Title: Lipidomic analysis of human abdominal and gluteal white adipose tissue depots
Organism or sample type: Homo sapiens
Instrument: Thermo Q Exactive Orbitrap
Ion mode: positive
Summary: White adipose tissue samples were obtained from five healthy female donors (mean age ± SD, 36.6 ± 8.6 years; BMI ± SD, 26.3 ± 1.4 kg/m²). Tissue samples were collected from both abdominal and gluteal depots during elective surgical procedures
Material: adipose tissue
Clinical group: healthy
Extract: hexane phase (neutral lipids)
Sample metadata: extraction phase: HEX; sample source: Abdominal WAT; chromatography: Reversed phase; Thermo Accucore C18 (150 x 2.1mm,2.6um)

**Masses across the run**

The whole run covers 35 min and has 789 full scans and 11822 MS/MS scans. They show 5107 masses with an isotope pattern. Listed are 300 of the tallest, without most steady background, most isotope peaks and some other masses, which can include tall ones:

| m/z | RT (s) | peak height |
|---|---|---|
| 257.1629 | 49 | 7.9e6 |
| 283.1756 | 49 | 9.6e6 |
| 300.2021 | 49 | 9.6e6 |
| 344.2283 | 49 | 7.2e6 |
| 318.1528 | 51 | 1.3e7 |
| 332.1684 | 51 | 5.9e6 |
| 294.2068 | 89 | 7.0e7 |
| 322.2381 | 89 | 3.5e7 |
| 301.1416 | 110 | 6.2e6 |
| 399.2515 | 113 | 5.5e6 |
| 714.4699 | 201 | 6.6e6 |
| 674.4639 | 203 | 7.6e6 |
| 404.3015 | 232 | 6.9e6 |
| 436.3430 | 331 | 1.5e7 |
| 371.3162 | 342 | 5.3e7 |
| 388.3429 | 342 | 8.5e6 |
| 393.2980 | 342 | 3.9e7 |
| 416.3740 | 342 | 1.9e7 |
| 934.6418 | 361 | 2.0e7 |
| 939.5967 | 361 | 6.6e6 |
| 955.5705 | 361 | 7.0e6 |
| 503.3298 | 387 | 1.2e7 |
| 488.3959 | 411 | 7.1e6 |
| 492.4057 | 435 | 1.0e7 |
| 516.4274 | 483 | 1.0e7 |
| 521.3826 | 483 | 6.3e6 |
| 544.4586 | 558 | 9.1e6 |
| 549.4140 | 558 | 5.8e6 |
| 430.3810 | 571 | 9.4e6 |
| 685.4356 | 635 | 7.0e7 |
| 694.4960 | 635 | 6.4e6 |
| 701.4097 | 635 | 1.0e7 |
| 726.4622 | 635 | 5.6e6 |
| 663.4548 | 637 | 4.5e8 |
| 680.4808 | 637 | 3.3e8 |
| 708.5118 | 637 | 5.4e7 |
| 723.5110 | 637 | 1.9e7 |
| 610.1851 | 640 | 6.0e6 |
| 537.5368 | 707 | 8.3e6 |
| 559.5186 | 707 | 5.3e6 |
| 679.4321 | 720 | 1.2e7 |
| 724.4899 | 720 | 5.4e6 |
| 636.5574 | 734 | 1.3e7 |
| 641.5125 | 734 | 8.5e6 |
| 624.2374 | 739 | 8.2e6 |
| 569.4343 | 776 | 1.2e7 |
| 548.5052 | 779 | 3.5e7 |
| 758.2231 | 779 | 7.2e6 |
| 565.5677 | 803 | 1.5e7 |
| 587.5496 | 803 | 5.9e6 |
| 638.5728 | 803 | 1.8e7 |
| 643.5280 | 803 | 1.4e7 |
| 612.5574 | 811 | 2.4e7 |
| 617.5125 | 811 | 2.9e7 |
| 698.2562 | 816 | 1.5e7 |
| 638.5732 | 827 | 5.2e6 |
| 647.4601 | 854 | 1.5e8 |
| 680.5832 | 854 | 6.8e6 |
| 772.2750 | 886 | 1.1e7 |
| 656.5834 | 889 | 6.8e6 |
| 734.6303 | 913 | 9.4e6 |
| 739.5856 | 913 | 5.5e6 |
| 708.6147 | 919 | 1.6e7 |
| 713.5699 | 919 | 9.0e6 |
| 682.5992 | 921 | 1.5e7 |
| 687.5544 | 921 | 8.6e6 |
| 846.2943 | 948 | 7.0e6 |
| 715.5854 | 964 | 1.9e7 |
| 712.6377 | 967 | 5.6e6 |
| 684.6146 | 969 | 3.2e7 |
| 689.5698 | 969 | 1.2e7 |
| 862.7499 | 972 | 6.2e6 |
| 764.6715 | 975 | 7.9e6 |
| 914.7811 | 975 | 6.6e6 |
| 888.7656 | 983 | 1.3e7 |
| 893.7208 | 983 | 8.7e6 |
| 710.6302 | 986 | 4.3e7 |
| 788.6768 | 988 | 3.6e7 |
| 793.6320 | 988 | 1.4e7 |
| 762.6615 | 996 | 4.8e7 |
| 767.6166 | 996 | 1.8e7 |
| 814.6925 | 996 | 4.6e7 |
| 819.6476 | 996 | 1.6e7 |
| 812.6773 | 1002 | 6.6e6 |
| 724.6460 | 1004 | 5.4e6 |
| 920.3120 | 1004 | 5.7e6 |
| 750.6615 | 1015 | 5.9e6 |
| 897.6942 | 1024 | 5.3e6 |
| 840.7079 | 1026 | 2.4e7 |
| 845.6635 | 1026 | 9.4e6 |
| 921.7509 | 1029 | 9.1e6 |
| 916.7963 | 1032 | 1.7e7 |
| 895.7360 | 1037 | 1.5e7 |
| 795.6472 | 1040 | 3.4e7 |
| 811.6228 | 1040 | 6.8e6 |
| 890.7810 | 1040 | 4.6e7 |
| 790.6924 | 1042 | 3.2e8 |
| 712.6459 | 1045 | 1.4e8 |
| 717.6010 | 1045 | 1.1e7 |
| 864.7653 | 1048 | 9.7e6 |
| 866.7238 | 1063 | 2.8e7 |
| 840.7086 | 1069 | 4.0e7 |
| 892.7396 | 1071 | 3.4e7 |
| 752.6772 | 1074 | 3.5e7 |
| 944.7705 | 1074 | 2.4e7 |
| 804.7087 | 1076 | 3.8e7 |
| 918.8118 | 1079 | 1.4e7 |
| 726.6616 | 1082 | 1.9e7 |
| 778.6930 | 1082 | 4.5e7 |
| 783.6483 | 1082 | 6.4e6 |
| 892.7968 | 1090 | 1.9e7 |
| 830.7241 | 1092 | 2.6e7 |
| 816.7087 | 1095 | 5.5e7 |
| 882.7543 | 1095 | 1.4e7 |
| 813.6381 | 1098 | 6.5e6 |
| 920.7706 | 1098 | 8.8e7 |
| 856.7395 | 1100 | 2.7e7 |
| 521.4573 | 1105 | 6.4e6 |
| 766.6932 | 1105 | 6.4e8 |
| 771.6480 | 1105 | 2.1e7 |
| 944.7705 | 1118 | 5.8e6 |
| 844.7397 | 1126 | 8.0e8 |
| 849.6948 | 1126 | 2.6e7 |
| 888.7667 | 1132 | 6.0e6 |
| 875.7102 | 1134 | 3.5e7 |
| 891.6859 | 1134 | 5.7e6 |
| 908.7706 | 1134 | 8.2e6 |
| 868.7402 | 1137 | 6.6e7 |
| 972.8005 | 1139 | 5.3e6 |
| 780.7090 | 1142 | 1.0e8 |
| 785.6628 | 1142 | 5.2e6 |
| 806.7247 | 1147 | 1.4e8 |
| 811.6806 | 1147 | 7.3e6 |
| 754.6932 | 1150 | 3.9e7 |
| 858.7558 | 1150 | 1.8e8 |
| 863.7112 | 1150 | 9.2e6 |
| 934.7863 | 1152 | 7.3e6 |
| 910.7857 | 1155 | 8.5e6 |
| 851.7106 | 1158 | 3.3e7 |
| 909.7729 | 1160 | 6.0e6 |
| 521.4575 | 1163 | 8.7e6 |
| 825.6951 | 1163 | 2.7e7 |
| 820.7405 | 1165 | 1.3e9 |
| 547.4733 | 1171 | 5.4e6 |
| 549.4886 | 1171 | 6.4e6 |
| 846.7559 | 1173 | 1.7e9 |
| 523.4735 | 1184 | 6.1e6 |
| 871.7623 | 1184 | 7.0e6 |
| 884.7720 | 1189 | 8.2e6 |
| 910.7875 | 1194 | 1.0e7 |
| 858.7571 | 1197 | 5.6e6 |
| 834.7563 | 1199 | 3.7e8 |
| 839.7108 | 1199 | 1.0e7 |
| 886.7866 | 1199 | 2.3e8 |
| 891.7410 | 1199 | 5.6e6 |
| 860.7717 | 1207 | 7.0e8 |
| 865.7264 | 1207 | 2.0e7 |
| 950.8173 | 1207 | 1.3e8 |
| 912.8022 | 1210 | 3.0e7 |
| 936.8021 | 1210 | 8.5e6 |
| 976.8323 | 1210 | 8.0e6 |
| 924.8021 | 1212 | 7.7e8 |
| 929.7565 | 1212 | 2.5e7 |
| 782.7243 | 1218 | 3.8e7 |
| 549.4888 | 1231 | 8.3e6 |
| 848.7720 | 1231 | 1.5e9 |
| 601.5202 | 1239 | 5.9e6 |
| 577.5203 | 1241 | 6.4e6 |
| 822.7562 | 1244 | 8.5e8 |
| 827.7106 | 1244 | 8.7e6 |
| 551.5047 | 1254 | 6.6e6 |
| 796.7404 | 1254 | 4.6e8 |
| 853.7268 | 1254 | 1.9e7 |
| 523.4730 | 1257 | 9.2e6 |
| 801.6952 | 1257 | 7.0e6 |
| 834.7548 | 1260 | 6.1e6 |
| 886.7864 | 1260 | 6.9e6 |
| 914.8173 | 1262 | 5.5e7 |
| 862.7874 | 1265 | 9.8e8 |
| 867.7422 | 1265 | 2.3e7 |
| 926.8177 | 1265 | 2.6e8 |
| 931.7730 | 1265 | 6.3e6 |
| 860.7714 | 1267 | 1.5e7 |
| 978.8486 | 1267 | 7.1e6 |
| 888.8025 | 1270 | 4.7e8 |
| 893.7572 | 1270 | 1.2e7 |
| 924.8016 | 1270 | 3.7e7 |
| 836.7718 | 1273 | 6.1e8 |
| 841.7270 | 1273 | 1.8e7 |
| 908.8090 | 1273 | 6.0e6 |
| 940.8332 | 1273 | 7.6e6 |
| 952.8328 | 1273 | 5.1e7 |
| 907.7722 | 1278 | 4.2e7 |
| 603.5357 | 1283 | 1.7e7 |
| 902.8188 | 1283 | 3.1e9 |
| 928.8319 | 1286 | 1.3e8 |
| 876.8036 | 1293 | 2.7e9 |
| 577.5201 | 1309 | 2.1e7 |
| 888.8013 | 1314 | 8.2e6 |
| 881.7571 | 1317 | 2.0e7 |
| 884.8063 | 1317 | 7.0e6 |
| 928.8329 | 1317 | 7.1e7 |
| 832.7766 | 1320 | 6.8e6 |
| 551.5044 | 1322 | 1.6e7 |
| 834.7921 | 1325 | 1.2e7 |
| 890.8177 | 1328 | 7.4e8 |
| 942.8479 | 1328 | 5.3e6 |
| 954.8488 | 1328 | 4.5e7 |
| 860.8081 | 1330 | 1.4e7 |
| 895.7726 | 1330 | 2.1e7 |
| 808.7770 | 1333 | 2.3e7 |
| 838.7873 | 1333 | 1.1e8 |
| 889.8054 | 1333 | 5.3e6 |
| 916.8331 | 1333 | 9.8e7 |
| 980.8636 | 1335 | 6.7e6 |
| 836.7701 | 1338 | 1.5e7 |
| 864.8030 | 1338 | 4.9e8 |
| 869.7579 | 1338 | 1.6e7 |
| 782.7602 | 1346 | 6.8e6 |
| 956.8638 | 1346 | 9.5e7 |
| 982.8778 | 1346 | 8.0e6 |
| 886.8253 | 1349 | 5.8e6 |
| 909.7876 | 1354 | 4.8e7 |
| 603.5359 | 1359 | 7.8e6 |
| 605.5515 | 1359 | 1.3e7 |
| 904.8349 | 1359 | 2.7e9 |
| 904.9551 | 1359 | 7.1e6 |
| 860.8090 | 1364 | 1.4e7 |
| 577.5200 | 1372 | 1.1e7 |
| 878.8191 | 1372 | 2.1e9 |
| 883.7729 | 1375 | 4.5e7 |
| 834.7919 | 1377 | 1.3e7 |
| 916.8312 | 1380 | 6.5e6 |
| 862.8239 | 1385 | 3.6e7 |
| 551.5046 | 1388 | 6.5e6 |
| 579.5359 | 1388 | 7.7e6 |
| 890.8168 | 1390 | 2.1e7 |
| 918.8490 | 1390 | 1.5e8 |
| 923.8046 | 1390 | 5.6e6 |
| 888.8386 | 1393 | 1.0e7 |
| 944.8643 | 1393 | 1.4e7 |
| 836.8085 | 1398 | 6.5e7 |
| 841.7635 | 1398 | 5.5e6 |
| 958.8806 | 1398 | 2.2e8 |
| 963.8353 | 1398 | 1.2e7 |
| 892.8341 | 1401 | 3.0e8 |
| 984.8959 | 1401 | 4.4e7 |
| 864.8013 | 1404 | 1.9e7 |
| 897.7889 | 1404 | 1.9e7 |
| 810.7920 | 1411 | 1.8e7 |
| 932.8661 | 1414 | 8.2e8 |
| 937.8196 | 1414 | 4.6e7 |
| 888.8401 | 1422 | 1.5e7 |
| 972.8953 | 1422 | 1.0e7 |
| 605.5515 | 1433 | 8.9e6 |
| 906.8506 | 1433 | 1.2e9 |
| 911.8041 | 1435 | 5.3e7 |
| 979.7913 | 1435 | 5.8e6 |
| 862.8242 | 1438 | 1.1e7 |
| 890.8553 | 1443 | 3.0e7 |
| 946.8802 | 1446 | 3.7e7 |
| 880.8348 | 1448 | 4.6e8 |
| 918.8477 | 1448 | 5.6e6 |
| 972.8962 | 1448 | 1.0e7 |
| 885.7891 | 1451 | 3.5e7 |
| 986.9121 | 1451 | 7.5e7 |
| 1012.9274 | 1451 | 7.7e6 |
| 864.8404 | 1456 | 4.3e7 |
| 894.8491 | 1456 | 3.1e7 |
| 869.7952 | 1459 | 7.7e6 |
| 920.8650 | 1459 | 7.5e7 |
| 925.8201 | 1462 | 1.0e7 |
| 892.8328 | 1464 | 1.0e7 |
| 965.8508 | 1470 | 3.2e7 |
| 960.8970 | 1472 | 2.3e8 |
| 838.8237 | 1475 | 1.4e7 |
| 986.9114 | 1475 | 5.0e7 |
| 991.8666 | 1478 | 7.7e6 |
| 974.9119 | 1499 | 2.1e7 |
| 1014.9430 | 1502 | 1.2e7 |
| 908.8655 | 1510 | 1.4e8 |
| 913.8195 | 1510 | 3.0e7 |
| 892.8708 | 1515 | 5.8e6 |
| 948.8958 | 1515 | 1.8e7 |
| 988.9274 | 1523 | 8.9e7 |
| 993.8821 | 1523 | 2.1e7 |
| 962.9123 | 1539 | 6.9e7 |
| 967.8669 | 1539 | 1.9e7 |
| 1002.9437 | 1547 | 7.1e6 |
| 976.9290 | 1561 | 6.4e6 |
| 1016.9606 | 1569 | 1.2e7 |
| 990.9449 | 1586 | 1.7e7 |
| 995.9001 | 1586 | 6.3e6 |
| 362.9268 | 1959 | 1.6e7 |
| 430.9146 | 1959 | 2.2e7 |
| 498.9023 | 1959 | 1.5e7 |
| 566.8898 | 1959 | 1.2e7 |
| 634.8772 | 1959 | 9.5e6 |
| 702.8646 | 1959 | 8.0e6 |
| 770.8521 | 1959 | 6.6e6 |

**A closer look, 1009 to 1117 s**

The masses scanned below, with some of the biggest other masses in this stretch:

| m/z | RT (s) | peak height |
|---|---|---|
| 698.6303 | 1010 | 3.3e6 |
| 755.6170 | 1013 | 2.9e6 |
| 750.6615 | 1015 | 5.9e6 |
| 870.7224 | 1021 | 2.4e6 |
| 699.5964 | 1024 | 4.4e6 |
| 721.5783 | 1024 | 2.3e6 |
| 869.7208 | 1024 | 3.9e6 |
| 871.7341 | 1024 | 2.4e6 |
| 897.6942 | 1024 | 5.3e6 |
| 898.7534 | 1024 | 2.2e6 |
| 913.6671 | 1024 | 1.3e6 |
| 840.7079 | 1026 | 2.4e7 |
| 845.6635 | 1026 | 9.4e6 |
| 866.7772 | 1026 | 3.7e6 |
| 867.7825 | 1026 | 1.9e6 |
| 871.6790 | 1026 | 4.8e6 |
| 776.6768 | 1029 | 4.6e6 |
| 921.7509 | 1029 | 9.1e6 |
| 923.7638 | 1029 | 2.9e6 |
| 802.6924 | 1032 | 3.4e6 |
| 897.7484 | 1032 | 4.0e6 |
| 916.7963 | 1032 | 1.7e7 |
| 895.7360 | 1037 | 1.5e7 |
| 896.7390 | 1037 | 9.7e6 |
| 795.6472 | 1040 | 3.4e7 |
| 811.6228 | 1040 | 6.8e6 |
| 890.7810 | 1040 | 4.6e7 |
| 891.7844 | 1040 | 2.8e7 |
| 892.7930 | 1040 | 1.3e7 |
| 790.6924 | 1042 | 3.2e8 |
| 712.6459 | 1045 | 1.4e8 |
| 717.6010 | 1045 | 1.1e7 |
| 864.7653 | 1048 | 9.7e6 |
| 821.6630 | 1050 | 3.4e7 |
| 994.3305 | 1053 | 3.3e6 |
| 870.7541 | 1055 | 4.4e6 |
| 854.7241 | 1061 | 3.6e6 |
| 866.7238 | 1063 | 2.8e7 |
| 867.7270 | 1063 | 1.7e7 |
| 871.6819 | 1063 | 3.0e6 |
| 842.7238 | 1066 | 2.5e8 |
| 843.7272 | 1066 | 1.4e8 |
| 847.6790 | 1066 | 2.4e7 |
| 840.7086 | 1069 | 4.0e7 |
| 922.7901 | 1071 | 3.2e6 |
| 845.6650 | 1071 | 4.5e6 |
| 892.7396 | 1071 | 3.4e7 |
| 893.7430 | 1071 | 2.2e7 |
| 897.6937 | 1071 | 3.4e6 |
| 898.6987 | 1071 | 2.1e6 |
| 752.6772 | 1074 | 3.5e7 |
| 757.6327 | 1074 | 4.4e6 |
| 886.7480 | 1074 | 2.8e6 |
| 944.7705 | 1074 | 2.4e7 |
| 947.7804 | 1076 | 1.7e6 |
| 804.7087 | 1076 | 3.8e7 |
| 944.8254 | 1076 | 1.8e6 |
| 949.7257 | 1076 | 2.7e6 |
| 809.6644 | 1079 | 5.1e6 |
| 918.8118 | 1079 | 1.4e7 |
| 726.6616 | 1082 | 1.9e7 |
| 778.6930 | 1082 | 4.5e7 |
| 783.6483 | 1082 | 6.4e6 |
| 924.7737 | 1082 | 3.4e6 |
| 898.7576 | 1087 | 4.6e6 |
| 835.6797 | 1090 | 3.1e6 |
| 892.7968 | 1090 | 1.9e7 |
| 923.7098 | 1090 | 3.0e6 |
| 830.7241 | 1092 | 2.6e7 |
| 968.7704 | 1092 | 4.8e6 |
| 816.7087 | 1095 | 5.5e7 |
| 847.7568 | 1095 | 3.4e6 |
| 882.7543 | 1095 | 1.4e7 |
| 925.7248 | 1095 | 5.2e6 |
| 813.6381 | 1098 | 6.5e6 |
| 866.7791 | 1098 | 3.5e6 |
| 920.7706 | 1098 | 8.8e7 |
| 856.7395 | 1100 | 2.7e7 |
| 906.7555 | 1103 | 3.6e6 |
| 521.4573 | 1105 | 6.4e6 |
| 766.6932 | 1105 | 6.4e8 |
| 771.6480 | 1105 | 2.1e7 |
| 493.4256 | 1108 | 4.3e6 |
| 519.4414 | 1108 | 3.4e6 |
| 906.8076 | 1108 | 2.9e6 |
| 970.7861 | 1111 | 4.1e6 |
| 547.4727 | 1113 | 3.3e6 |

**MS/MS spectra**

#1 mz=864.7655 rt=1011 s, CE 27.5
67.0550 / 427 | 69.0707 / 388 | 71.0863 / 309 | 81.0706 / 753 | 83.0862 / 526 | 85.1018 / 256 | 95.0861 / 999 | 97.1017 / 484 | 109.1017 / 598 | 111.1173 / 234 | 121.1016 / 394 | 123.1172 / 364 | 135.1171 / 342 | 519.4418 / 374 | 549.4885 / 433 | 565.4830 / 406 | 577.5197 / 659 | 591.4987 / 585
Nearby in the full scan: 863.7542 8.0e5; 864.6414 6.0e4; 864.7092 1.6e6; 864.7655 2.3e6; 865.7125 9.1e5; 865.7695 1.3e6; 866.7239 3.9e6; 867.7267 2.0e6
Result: C53H102NO7+; most likely C53H98O7 as [M+NH4]+. No structure assigned. Class: Glycerolipids.
Peaks: m/z 67.0550 C5H7+ | m/z 69.0707 C5H9+ | m/z 71.0863 C5H11+ | m/z 81.0706 C6H9+ | m/z 83.0862 C6H11+ | m/z 85.1018 C6H13+ | m/z 95.0861 C7H11+ | m/z 97.1017 C7H13+ | m/z 109.1017 C8H13+ | m/z 111.1173 C8H15+ | m/z 519.4418 C33H59O4+ | m/z 549.4885 C35H65O4+ | m/z 577.5197 C37H69O4+

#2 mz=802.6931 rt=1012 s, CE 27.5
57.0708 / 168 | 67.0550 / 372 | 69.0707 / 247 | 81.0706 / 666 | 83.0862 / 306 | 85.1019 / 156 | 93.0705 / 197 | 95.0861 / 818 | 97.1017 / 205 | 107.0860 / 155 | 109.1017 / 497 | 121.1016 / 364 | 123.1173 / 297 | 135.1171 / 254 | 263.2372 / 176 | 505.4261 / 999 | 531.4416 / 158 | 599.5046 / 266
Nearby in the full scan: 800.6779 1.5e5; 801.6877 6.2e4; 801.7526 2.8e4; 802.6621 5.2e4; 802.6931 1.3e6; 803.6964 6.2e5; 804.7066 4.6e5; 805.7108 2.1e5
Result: triacylglycerol; TG 47:4; C50H88O6; [M+NH4]+.
Peaks: m/z 57.0708 C4H9+ | m/z 67.0550 C5H7+ | m/z 69.0707 C5H9+ | m/z 81.0706 C6H9+ | m/z 83.0862 C6H11+ | m/z 85.1019 C6H13+ | m/z 93.0705 C7H9+ | m/z 95.0861 C7H11+ | m/z 97.1017 C7H13+ | m/z 107.0860 C8H11+ | m/z 109.1017 C8H13+ | m/z 263.2372 C18H31O+ | m/z 505.4261 C32H57O4+ | m/z 531.4416 C34H59O4+ | m/z 599.5046 C39H67O4+

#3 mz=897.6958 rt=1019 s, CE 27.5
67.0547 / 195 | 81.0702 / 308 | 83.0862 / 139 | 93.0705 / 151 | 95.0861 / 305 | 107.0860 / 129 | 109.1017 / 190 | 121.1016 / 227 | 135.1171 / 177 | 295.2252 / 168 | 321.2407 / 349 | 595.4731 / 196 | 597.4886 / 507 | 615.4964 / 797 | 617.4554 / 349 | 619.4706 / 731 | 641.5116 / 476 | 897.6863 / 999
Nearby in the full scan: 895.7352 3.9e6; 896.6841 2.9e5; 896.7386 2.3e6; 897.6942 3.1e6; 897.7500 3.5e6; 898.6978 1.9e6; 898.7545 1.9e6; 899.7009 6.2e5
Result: Composition C57H94NaO6+; not identified further. Class: Glycerolipids. The spectrum may be mixed.
Peaks: m/z 67.0547 C5H7+ | m/z 81.0702 C6H9+ | m/z 83.0862 C6H11+ | m/z 93.0705 C7H9+ | m/z 95.0861 C7H11+ | m/z 107.0860 C8H11+ | m/z 109.1017 C8H13+ | m/z 295.2252 C16H32NaO3+ | m/z 321.2407 C18H34NaO3+ | m/z 617.4554 C39H62NaO4+ | m/z 619.4706 C39H64NaO4+

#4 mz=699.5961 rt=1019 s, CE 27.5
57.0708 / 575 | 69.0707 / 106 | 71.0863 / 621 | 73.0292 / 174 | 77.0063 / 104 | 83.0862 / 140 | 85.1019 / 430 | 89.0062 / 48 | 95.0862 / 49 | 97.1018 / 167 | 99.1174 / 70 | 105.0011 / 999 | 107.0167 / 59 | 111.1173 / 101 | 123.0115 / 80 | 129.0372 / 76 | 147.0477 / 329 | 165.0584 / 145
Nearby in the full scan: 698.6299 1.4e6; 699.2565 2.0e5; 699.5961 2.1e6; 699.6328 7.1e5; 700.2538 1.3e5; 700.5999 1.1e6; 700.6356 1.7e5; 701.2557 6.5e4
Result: C42H83O5S+; most likely C42H82O5S as [M+H]+. No structure assigned.
Peaks: m/z 57.0708 C4H9+ | m/z 69.0707 C5H9+ | m/z 71.0863 C5H11+ | m/z 73.0292 C3H5O2+ | m/z 77.0063 C2H5OS+ | m/z 83.0862 C6H11+ | m/z 85.1019 C6H13+ | m/z 89.0062 C3H5OS+ | m/z 95.0862 C7H11+ | m/z 97.1018 C7H13+ | m/z 99.1174 C7H15+ | m/z 105.0011 C3H5O2S+ | m/z 107.0167 C3H7O2S+ | m/z 111.1173 C8H15+ | m/z 123.0115 C3H7O3S+ | m/z 129.0372 C6H9OS+ | m/z 147.0477 C6H11O2S+ | m/z 165.0584 C6H13O3S+
Possible structures for C42H82O5S [M+H]+ (probability): octadecyl 3-(3-octadecoxy-3-oxopropyl)sulfinylpropanoate, CCCCCCCCCCCCCCCCCCOC(=O)CCS(=O)CCC(=O)OCCCCCCCCCCCCCCCCCC (26%) | other (74%)

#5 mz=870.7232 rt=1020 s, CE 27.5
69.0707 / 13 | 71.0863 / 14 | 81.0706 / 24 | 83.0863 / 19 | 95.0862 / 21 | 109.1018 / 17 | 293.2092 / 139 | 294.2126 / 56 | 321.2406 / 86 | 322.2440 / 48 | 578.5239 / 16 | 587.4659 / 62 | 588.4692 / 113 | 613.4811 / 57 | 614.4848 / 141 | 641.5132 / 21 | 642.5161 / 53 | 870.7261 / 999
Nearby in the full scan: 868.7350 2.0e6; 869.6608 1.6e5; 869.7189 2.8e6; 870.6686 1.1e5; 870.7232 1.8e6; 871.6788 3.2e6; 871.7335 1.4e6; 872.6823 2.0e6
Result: Composition C53H98NaO7+; not identified further. Class: Glycerolipids. The selected precursor is its M+1 isotope peak.

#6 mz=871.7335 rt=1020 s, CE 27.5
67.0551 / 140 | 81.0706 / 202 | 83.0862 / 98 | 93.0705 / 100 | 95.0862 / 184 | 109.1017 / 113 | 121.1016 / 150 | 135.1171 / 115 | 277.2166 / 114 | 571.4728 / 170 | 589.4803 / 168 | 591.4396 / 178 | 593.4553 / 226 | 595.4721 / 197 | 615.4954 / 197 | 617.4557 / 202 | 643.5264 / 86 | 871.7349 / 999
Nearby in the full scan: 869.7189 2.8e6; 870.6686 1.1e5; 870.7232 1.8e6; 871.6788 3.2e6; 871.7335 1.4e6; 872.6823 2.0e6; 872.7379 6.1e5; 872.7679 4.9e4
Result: Small ions: 109.1017 C8H13+, 95.0862 C7H11+, 93.0705 C7H9+, 83.0862 C6H11+, 81.0706 C6H9+, 67.0551 C5H7+. No confident formula. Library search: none. The spectrum may be mixed.

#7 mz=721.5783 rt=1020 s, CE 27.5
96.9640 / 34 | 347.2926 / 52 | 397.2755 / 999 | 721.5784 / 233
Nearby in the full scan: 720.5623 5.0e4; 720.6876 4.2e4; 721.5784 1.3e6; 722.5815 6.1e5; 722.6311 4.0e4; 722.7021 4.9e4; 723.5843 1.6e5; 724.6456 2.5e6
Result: Elutes with scan 4, and the two masses fit one molecule, C42H82O5S, as [M+H]+ there and [M+Na]+ here. So this ion is probably C42H82NaO5S+.
Peaks: m/z 347.2926 C21H40NaO2+ | m/z 397.2755 C21H42NaO3S+ | m/z 721.5784 C42H82NaO5S+ precursor

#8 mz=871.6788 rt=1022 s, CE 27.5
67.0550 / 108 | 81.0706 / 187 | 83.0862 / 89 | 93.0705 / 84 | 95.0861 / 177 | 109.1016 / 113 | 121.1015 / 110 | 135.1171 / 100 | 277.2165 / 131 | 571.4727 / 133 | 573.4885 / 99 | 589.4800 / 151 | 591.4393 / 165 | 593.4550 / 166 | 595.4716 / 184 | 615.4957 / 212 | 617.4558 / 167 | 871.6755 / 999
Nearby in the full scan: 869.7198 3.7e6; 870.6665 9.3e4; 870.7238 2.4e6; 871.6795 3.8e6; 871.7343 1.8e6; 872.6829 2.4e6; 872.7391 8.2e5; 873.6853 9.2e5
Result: Small ions: 109.1016 C8H13+, 95.0861 C7H11+, 93.0705 C7H9+, 83.0862 C6H11+, 81.0706 C6H9+, 67.0550 C5H7+. No confident formula. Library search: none.

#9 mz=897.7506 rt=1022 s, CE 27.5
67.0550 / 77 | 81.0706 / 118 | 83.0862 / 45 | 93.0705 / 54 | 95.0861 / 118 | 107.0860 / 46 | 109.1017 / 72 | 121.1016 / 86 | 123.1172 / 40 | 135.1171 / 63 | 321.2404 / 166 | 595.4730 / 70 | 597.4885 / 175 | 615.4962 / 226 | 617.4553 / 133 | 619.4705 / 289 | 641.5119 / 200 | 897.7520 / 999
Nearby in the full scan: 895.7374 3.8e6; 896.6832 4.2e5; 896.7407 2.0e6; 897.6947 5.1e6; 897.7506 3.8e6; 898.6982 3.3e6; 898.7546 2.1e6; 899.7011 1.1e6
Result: Composition C55H102NaO7+; not identified further. The spectrum may be mixed.
Peaks: m/z 67.0550 C5H7+ | m/z 81.0706 C6H9+ | m/z 83.0862 C6H11+ | m/z 93.0705 C7H9+ | m/z 95.0861 C7H11+ | m/z 107.0860 C8H11+ | m/z 109.1017 C8H13+ | m/z 321.2404 C18H34NaO3+ | m/z 595.4730 C37H64NaO4+ | m/z 597.4885 C37H66NaO4+ | m/z 897.7520 C55H102NaO7+ precursor

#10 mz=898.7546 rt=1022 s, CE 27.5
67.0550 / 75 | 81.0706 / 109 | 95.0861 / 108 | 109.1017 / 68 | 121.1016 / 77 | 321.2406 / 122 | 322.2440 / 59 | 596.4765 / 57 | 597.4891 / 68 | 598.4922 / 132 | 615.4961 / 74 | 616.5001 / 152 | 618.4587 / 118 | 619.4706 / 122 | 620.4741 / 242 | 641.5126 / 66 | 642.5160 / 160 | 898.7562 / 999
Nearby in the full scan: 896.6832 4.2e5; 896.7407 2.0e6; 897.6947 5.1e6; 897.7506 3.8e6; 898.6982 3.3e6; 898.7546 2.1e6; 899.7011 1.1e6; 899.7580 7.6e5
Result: Composition C55H102NaO7+; not identified further. The selected precursor is its M+1 isotope peak. The spectrum may be mixed.

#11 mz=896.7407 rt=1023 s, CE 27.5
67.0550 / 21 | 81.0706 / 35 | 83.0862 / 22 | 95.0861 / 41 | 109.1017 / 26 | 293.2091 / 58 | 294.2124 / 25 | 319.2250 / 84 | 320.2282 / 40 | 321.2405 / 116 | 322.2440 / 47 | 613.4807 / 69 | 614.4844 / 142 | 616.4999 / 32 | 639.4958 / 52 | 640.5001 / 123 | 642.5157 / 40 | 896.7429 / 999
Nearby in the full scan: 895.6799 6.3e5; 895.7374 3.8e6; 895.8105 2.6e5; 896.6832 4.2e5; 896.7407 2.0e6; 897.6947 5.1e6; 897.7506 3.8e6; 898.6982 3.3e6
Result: Composition C55H100NaO7+; not identified further. The selected precursor is its M+1 isotope peak.

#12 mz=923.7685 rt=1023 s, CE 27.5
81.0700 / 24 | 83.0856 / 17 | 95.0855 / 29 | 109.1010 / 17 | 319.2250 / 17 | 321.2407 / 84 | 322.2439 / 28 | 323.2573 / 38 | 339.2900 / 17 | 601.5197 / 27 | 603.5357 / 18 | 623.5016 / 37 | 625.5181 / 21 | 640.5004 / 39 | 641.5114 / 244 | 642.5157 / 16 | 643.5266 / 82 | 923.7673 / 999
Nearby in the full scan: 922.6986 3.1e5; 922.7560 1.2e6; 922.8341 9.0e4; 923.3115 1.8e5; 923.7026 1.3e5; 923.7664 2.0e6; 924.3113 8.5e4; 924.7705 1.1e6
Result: Ion formula probably C57H104NaO7+. A better scan would help confirm this.

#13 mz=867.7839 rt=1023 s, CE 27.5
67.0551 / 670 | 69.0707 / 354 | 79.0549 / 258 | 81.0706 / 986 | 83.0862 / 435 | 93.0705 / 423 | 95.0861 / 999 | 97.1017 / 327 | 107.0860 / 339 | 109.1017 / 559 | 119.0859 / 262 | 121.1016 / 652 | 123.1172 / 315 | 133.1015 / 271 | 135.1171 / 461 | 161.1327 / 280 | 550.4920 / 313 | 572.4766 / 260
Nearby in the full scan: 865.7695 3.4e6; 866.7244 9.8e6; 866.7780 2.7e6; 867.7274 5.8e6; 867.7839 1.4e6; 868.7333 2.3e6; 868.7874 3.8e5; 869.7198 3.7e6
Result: Small ions: 161.1327 C12H17+, 133.1015 C10H13+, 119.0859 C9H11+, 109.1017 C8H13+, 107.0860 C8H11+, 97.1017 C7H13+, 95.0861 C7H11+, 93.0705 C7H9+, 83.0862 C6H11+, 81.0706 C6H9+, 79.0549 C6H7+, 69.0707 C5H9+, 67.0551 C5H7+. No confident formula. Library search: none. The spectrum may be mixed.

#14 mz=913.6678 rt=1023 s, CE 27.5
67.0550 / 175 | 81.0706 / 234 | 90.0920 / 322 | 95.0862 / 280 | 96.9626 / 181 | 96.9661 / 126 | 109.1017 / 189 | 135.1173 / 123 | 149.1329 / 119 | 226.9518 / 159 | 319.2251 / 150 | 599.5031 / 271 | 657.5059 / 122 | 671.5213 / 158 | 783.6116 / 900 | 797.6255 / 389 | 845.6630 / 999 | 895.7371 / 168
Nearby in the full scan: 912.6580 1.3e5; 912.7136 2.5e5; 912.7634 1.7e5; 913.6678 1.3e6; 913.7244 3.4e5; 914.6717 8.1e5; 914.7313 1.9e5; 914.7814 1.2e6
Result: Composition C57H94KO6+; not identified further. Class: Glycerolipids. Another ion of the same compound would help confirm this.
Peaks: m/z 67.0550 C5H7+ | m/z 81.0706 C6H9+ | m/z 95.0862 C7H11+ | m/z 109.1017 C8H13+ | m/z 657.5059 C43H70KO2+ | m/z 671.5213 C44H72KO2+ | m/z 783.6116 C51H84KO3+ | m/z 797.6255 C52H86KO3+

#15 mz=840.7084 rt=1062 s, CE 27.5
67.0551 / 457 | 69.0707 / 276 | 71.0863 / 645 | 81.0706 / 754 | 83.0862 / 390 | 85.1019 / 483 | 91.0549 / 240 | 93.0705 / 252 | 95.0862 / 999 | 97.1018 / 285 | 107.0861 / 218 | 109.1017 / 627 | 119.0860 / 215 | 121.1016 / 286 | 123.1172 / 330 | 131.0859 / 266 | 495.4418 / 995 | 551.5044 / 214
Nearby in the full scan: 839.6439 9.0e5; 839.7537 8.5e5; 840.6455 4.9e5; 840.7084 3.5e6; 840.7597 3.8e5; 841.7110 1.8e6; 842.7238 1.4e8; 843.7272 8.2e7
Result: Level 3: TG 50:6 | C53H90O6 | [M+NH4]+.
Peaks: m/z 67.0551 C5H7+ | m/z 69.0707 C5H9+ | m/z 71.0863 C5H11+ | m/z 81.0706 C6H9+ | m/z 83.0862 C6H11+ | m/z 85.1019 C6H13+ | m/z 91.0549 C7H7+ | m/z 93.0705 C7H9+ | m/z 95.0862 C7H11+ | m/z 97.1018 C7H13+ | m/z 107.0861 C8H11+ | m/z 109.1017 C8H13+ | m/z 119.0860 C9H11+ | m/z 131.0859 C10H11+ | m/z 495.4418 C31H59O4+ | m/z 551.5044 C35H67O4+

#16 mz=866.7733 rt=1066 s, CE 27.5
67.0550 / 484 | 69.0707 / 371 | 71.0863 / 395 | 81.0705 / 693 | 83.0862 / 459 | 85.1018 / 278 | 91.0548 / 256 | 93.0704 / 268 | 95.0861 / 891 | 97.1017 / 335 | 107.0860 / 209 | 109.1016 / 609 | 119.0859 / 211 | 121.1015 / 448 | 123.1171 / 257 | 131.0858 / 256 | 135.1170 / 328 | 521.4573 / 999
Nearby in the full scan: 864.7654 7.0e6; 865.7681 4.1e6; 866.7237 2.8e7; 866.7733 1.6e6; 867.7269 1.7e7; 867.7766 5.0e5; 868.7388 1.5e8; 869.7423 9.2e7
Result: Ion formula probably C53H102NO7+. The spectrum may be mixed.

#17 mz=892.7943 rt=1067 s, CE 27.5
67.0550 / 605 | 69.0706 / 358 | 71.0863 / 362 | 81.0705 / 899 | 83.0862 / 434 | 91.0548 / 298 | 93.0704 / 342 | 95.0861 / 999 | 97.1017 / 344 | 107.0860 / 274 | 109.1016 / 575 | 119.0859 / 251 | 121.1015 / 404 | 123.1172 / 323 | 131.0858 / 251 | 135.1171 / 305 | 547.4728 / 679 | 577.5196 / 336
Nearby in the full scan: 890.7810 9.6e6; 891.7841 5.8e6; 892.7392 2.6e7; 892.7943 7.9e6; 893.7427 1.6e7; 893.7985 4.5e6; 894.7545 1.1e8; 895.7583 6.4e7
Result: Ion formula probably C55H106NO7+. The spectrum may be mixed.
Peaks: m/z 67.0550 C5H7+ | m/z 69.0706 C5H9+ | m/z 71.0863 C5H11+ | m/z 81.0705 C6H9+ | m/z 83.0862 C6H11+ | m/z 91.0548 C7H7+ | m/z 93.0704 C7H9+ | m/z 95.0861 C7H11+ | m/z 97.1017 C7H13+ | m/z 107.0860 C8H11+ | m/z 109.1016 C8H13+ | m/z 119.0859 C9H11+ | m/z 131.0858 C10H11+ | m/z 547.4728 C35H63O4+

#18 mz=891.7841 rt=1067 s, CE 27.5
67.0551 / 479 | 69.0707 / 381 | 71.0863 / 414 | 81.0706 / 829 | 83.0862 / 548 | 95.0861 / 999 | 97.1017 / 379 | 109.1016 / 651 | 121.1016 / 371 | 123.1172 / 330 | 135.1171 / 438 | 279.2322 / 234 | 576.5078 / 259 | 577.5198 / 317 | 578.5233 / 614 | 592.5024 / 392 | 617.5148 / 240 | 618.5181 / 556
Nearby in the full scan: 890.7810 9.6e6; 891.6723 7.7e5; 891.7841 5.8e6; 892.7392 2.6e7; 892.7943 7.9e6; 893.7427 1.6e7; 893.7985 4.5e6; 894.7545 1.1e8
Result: Ion formula probably C55H104NO7+.

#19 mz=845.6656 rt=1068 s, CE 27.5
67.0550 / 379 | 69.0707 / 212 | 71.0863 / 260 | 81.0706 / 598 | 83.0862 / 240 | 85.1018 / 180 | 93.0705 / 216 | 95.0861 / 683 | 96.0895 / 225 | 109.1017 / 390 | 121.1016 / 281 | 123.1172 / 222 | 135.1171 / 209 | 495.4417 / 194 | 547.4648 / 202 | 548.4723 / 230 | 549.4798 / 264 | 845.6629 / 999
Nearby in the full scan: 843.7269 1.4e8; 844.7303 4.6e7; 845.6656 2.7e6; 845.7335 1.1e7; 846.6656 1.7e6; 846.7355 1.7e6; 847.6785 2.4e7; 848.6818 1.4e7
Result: Elutes with scan 15, and the two masses fit one molecule, C53H90O6, as [M+NH4]+ there and [M+Na]+ here. So this ion is probably C53H90NaO6+.
Peaks: m/z 67.0550 C5H7+ | m/z 69.0707 C5H9+ | m/z 71.0863 C5H11+ | m/z 81.0706 C6H9+ | m/z 83.0862 C6H11+ | m/z 85.1018 C6H13+ | m/z 93.0705 C7H9+ | m/z 95.0861 C7H11+ | m/z 109.1017 C8H13+ | m/z 845.6629 C53H90NaO6+ precursor

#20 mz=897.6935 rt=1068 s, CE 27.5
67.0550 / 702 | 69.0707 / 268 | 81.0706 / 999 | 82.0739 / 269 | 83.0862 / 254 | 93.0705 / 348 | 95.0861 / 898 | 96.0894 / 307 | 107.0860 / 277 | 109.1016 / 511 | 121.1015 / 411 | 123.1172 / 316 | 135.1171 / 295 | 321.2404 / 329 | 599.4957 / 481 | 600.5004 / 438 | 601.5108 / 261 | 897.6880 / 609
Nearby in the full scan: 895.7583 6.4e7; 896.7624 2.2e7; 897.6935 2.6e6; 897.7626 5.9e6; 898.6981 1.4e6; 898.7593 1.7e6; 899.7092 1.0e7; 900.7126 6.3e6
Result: Small ions: 109.1016 C8H13+, 107.0860 C8H11+, 95.0861 C7H11+, 93.0705 C7H9+, 83.0862 C6H11+, 81.0706 C6H9+, 69.0707 C5H9+, 67.0550 C5H7+. No confident formula. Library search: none. The spectrum may be mixed.

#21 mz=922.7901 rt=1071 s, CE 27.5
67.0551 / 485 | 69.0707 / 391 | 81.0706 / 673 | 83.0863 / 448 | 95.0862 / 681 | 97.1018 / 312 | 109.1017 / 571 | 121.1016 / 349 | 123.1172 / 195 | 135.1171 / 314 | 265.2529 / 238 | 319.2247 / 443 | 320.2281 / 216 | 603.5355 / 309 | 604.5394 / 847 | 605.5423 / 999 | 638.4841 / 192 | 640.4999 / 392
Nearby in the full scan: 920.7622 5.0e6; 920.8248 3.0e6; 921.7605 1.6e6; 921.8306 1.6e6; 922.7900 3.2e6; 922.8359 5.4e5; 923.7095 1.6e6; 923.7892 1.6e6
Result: Small ions: 109.1017 C8H13+, 97.1018 C7H13+, 95.0862 C7H11+, 83.0863 C6H11+, 81.0706 C6H9+, 69.0707 C5H9+, 67.0551 C5H7+. No confident formula. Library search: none.

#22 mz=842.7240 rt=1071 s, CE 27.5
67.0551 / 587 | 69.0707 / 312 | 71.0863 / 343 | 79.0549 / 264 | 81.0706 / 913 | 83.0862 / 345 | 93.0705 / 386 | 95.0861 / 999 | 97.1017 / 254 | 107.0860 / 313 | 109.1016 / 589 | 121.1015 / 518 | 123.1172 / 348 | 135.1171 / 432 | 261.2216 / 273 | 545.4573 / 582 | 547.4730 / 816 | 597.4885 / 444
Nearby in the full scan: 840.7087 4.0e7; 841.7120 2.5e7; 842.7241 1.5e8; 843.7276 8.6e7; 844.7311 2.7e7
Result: Level 3: TG 50:5 | C53H92O6 | [M+NH4]+.
Peaks: m/z 67.0551 C5H7+ | m/z 69.0707 C5H9+ | m/z 71.0863 C5H11+ | m/z 79.0549 C6H7+ | m/z 81.0706 C6H9+ | m/z 83.0862 C6H11+ | m/z 93.0705 C7H9+ | m/z 95.0861 C7H11+ | m/z 97.1017 C7H13+ | m/z 107.0860 C8H11+ | m/z 109.1016 C8H13+ | m/z 261.2216 C18H29O+ | m/z 545.4573 C35H61O4+ | m/z 547.4730 C35H63O4+ | m/z 597.4885 C39H65O4+

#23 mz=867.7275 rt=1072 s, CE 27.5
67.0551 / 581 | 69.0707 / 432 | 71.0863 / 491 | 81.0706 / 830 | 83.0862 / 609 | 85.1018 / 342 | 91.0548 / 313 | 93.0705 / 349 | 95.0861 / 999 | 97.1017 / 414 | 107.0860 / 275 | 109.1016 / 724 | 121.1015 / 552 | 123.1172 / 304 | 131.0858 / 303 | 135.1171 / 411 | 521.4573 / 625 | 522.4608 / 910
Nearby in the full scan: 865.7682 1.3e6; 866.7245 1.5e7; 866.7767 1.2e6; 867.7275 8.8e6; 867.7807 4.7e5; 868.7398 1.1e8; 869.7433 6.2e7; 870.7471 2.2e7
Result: Ion formula probably C55H96NO6+.

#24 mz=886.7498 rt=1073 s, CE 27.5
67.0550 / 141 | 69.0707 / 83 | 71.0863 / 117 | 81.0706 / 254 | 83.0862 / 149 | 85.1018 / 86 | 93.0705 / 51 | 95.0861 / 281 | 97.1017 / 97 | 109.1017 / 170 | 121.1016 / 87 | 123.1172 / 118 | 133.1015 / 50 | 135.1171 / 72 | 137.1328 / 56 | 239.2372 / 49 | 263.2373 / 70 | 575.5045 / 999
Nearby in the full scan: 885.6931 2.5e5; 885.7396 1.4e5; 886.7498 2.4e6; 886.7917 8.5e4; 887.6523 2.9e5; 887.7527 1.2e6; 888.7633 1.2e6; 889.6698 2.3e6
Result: C55H100NO7+; most likely C55H96O7 as [M+NH4]+. No structure assigned. Class: Glycerolipids.
Peaks: m/z 67.0550 C5H7+ | m/z 69.0707 C5H9+ | m/z 71.0863 C5H11+ | m/z 81.0706 C6H9+ | m/z 83.0862 C6H11+ | m/z 85.1018 C6H13+ | m/z 93.0705 C7H9+ | m/z 95.0861 C7H11+ | m/z 97.1017 C7H13+ | m/z 109.1017 C8H13+ | m/z 133.1015 C10H13+ | m/z 239.2372 C16H31O+ | m/z 263.2373 C18H31O+ | m/z 575.5045 C37H67O4+

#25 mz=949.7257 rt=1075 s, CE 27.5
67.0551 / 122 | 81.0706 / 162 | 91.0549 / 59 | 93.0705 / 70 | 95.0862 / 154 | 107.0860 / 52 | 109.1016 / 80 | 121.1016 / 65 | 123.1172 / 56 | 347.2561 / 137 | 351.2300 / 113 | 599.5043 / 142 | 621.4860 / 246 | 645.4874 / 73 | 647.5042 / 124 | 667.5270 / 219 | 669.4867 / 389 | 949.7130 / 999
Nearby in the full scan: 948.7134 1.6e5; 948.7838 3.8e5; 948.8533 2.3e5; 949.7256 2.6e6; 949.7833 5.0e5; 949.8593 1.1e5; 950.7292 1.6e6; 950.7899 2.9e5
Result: Ion formula probably C61H98NaO6+.
Peaks: m/z 67.0551 C5H7+ | m/z 81.0706 C6H9+ | m/z 91.0549 C7H7+ | m/z 93.0705 C7H9+ | m/z 95.0862 C7H11+ | m/z 107.0860 C8H11+ | m/z 109.1016 C8H13+ | m/z 347.2561 C20H36NaO3+ | m/z 351.2300 C22H32NaO2+ | m/z 645.4874 C41H66NaO4+ | m/z 669.4867 C43H66NaO4+

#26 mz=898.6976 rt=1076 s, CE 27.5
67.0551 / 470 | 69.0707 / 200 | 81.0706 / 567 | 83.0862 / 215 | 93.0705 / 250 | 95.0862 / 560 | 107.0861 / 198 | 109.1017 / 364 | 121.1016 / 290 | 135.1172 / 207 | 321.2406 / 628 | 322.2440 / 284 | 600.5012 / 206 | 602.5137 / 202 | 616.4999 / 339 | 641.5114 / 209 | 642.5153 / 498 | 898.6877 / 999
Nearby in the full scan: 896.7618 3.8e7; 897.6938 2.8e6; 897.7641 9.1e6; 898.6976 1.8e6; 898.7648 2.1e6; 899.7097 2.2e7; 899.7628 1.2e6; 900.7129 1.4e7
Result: Small ions: 109.1017 C8H13+, 107.0861 C8H11+, 95.0862 C7H11+, 93.0705 C7H9+, 83.0862 C6H11+, 81.0706 C6H9+, 69.0707 C5H9+, 67.0551 C5H7+. No confident formula. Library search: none. The spectrum may be mixed.

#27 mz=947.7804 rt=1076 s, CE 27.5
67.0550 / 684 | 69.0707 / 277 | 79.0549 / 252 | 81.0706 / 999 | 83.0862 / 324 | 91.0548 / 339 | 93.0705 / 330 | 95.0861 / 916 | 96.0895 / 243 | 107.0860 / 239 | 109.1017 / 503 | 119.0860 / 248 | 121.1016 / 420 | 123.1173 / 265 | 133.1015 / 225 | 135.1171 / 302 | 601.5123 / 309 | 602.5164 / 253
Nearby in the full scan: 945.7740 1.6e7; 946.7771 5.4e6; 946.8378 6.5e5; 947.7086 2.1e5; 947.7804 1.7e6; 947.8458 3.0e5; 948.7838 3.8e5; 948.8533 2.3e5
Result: Small ions: 133.1015 C10H13+, 119.0860 C9H11+, 109.1017 C8H13+, 107.0860 C8H11+, 95.0861 C7H11+, 93.0705 C7H9+, 91.0548 C7H7+, 83.0862 C6H11+, 81.0706 C6H9+, 79.0549 C6H7+, 69.0707 C5H9+, 67.0550 C5H7+. No confident formula. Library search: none.

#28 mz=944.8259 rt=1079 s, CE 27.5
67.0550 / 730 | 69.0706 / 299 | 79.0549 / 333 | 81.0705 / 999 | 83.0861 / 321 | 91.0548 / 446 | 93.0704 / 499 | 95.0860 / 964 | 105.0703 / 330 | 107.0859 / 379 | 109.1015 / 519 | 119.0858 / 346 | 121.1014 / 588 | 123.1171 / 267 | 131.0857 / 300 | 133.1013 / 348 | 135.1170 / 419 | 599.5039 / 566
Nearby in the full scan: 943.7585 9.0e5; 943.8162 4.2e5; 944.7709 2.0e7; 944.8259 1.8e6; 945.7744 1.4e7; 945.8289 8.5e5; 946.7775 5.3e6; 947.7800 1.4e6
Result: Small ions: 133.1013 C10H13+, 131.0857 C10H11+, 119.0858 C9H11+, 109.1015 C8H13+, 107.0859 C8H11+, 105.0703 C8H9+, 95.0860 C7H11+, 93.0704 C7H9+, 91.0548 C7H7+, 83.0861 C6H11+, 81.0705 C6H9+, 79.0549 C6H7+, 69.0706 C5H9+, 67.0550 C5H7+. No confident formula. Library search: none. The spectrum may be mixed.

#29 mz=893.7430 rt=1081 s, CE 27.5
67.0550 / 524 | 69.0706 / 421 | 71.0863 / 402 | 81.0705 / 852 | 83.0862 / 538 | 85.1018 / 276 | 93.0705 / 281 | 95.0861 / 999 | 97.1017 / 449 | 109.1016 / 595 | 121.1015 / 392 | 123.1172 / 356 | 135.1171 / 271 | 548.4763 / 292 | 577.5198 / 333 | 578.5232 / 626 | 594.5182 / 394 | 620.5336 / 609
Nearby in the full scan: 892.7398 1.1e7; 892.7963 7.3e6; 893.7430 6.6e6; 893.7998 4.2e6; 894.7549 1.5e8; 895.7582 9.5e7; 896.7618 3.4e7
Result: Ion formula probably C57H98NO6+.

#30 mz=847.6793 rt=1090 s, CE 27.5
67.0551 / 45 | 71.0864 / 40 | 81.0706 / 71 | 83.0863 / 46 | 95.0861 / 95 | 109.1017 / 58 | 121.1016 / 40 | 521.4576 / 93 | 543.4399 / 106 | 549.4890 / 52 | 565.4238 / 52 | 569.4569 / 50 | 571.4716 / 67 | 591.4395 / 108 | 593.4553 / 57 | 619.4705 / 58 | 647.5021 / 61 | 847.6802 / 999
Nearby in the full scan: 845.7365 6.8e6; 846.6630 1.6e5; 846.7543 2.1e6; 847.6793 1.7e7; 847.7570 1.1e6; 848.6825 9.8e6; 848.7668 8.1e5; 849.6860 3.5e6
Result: This mass peaks at the same time as that of scan 22, and together they fit one molecule, C53H92O6, as [M+NH4]+ there and [M+Na]+ here. That would make the ion C53H92NaO6+.
Peaks: m/z 67.0551 C5H7+ | m/z 71.0864 C5H11+ | m/z 81.0706 C6H9+ | m/z 83.0863 C6H11+ | m/z 95.0861 C7H11+ | m/z 109.1017 C8H13+ | m/z 543.4399 C33H60NaO4+ | m/z 565.4238 C35H58NaO4+ | m/z 569.4569 C35H62NaO4+ | m/z 571.4716 C35H64NaO4+ | m/z 591.4395 C37H60NaO4+ | m/z 593.4553 C37H62NaO4+ | m/z 619.4705 C39H64NaO4+ | m/z 647.5021 C41H68NaO4+ | m/z 847.6802 C53H92NaO6+ precursor

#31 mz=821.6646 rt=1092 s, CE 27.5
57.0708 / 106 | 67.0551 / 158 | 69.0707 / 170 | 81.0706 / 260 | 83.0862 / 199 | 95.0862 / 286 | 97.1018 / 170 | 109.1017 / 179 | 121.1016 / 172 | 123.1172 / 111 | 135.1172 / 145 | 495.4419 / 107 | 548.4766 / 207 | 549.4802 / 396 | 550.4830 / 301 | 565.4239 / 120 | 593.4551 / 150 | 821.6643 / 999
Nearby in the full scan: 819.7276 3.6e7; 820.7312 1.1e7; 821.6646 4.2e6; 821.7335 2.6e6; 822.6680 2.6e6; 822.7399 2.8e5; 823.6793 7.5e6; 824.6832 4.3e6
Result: Ion formula probably C51H90NaO6+. Class: Glycerolipids. A better scan would help confirm this.
Peaks: m/z 57.0708 C4H9+ | m/z 67.0551 C5H7+ | m/z 69.0707 C5H9+ | m/z 81.0706 C6H9+ | m/z 83.0862 C6H11+ | m/z 95.0862 C7H11+ | m/z 97.1018 C7H13+ | m/z 109.1017 C8H13+ | m/z 565.4239 C35H58NaO4+ | m/z 593.4551 C37H62NaO4+ | m/z 821.6643 C51H90NaO6+ precursor

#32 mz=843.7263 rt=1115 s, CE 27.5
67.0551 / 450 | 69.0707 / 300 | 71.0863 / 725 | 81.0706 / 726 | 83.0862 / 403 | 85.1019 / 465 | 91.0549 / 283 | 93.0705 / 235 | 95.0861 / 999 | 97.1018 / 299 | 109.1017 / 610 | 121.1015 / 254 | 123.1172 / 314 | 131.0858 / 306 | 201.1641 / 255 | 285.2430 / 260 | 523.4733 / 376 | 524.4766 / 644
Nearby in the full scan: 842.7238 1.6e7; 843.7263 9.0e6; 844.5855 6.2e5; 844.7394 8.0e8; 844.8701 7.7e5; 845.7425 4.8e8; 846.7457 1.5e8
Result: Ion formula probably C53H96NO6+.

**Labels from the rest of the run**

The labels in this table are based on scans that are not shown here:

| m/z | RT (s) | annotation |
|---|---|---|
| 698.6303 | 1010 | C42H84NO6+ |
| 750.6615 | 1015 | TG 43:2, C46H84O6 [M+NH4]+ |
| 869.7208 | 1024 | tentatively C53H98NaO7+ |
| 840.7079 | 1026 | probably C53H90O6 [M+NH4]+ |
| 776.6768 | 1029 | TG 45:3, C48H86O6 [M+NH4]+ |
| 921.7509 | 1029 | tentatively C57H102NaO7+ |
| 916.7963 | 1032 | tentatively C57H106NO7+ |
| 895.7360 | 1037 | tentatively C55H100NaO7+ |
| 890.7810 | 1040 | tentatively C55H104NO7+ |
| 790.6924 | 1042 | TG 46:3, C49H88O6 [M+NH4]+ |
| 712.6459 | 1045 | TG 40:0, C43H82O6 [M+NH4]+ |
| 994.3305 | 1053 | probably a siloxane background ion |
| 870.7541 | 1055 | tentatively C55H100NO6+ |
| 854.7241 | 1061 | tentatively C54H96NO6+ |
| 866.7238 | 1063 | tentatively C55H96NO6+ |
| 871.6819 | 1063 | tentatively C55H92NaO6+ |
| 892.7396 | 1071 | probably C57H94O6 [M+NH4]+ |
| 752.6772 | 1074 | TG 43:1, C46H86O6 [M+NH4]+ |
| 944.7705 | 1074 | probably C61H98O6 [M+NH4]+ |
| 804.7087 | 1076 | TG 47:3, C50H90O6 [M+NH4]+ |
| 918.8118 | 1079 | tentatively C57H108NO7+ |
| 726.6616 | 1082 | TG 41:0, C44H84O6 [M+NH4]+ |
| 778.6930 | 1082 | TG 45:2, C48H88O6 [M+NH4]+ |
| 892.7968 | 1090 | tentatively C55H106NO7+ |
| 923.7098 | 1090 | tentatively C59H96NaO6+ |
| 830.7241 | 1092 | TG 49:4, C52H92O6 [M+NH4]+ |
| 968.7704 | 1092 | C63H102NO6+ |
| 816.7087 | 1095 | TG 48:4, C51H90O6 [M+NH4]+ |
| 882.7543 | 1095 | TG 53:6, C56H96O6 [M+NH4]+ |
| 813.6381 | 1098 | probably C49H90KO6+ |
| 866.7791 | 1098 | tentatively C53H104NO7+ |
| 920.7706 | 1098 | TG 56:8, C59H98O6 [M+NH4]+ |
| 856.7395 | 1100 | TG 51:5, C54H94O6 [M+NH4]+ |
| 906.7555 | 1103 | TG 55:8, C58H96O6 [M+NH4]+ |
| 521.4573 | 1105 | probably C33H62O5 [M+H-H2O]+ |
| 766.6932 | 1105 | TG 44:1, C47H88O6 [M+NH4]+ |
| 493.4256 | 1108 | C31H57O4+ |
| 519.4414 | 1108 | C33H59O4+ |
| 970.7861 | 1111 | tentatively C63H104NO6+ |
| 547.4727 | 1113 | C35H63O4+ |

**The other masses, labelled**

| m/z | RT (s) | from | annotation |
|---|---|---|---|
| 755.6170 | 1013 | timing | probably [M+Na]+ of the molecule that gives 750.6615 (TG 43:2) |
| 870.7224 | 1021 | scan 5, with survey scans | probably an isotope peak of 869.7208 |
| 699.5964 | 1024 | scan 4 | probably C42H82O5S [M+H]+ |
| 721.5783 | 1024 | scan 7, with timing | probably [M+Na]+ of the molecule that gives 699.5964 (C42H82O5S) |
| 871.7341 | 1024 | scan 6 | unknown |
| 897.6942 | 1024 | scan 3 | C57H94NaO6+ (the spectrum may be mixed) |
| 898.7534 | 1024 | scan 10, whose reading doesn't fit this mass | unknown |
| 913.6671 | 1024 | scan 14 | probably C57H94KO6+ |
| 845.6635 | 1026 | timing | probably [M+Na]+ of the molecule that gives 840.7079 (C53H90O6) |
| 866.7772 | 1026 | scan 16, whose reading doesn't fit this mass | unknown |
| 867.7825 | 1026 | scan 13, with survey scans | probably an isotope peak of 866.7772 |
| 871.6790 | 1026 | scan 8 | unknown |
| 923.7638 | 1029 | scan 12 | tentatively C57H104NaO7+ |
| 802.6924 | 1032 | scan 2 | TG 47:4, C50H88O6 [M+NH4]+ |
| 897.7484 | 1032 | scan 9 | C55H102NaO7+ (the spectrum may be mixed) |
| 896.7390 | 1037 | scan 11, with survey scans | probably an isotope peak of 895.7360 |
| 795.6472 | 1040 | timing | probably [M+Na]+ of the molecule that gives 790.6924 (TG 46:3) |
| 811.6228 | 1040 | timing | probably [M+K]+ of the molecule that gives 790.6924 (TG 46:3) |
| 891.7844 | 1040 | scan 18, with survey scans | probably an isotope peak of 890.7810 |
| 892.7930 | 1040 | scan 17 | tentatively C55H106NO7+ (the spectrum may be mixed) |
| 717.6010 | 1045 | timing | probably [M+Na]+ of the molecule that gives 712.6459 (TG 40:0) |
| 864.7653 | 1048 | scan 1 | probably C53H98O7 [M+NH4]+ |
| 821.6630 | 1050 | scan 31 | tentatively C51H90NaO6+ |
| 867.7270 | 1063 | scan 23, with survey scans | probably an isotope peak of 866.7238 |
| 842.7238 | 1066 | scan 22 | TG 50:5, C53H92O6 [M+NH4]+ |
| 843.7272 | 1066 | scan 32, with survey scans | probably an isotope peak of 842.7238 |
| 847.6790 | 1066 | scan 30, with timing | probably [M+Na]+ of the molecule that gives 842.7238 (TG 50:5) |
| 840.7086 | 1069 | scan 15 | TG 50:6, C53H90O6 [M+NH4]+ |
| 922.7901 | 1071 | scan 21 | unknown |
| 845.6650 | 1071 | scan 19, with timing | probably [M+Na]+ of the molecule that gives 840.7086 (TG 50:6) |
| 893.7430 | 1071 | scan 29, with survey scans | probably an isotope peak of 892.7396 |
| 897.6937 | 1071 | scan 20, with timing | probably [M+Na]+ of the molecule that gives 892.7396 (C57H94O6) |
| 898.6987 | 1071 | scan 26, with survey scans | probably an isotope peak of 897.6937 |
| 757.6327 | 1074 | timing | probably [M+Na]+ of the molecule that gives 752.6772 (TG 43:1) |
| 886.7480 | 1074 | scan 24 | probably C55H96O7 [M+NH4]+ |
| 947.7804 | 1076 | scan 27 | unknown |
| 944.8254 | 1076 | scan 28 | unknown |
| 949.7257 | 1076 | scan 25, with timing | probably [M+Na]+ of the molecule that gives 944.7705 (C61H98O6) |
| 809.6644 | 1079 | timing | probably [M+Na]+ of the molecule that gives 804.7087 (TG 47:3) |
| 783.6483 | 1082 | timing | probably [M+Na]+ of the molecule that gives 778.6930 (TG 45:2) |
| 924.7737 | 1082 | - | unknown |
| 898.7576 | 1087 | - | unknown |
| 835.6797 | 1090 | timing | probably [M+Na]+ of the molecule that gives 830.7241 (TG 49:4) |
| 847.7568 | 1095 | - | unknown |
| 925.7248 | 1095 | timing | probably [M+Na]+ of the molecule that gives 920.7706 (TG 56:8) |
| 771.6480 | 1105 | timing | probably [M+Na]+ of the molecule that gives 766.6932 (TG 44:1) |
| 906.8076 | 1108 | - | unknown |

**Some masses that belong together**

- At 1015 s, 2 masses probably come from one molecule, TG 43:2 (C46H84O6): 750.6615 [M+NH4]+ and 755.6170 [M+Na]+.
- At 1024 s, 2 masses probably come from one molecule, C42H82O5S: 699.5964 [M+H]+ and 721.5783 [M+Na]+.
- At 1026 s, 2 masses probably come from one molecule, C53H90O6: 840.7079 [M+NH4]+ and 845.6635 [M+Na]+.
- At 1042 s, 3 masses probably come from one molecule, TG 46:3 (C49H88O6): 790.6924 [M+NH4]+, 795.6472 [M+Na]+ and 811.6228 [M+K]+.
- At 1045 s, 2 masses probably come from one molecule, TG 40:0 (C43H82O6): 712.6459 [M+NH4]+ and 717.6010 [M+Na]+.
- At 1066 s, 2 masses probably come from one molecule, TG 50:5 (C53H92O6): 842.7238 [M+NH4]+ and 847.6790 [M+Na]+.
- At 1069 s, 2 masses probably come from one molecule, TG 50:6 (C53H90O6): 840.7086 [M+NH4]+ and 845.6650 [M+Na]+.
- At 1071 s, 2 masses probably come from one molecule, C57H94O6: 892.7396 [M+NH4]+ and 897.6937 [M+Na]+.
- At 1074 s, 2 masses probably come from one molecule, TG 43:1 (C46H86O6): 752.6772 [M+NH4]+ and 757.6327 [M+Na]+.
- At 1074 s, 2 masses probably come from one molecule, C61H98O6: 944.7705 [M+NH4]+ and 949.7257 [M+Na]+.
- At 1076 s, 2 masses probably come from one molecule, TG 47:3 (C50H90O6): 804.7087 [M+NH4]+ and 809.6644 [M+Na]+.
- At 1082 s, 2 masses probably come from one molecule, TG 45:2 (C48H88O6): 778.6930 [M+NH4]+ and 783.6483 [M+Na]+.
- At 1092 s, 2 masses probably come from one molecule, TG 49:4 (C52H92O6): 830.7241 [M+NH4]+ and 835.6797 [M+Na]+.
- At 1098 s, 2 masses probably come from one molecule, TG 56:8 (C59H98O6): 920.7706 [M+NH4]+ and 925.7248 [M+Na]+.
- At 1105 s, 2 masses probably come from one molecule, TG 44:1 (C47H88O6): 766.6932 [M+NH4]+ and 771.6480 [M+Na]+.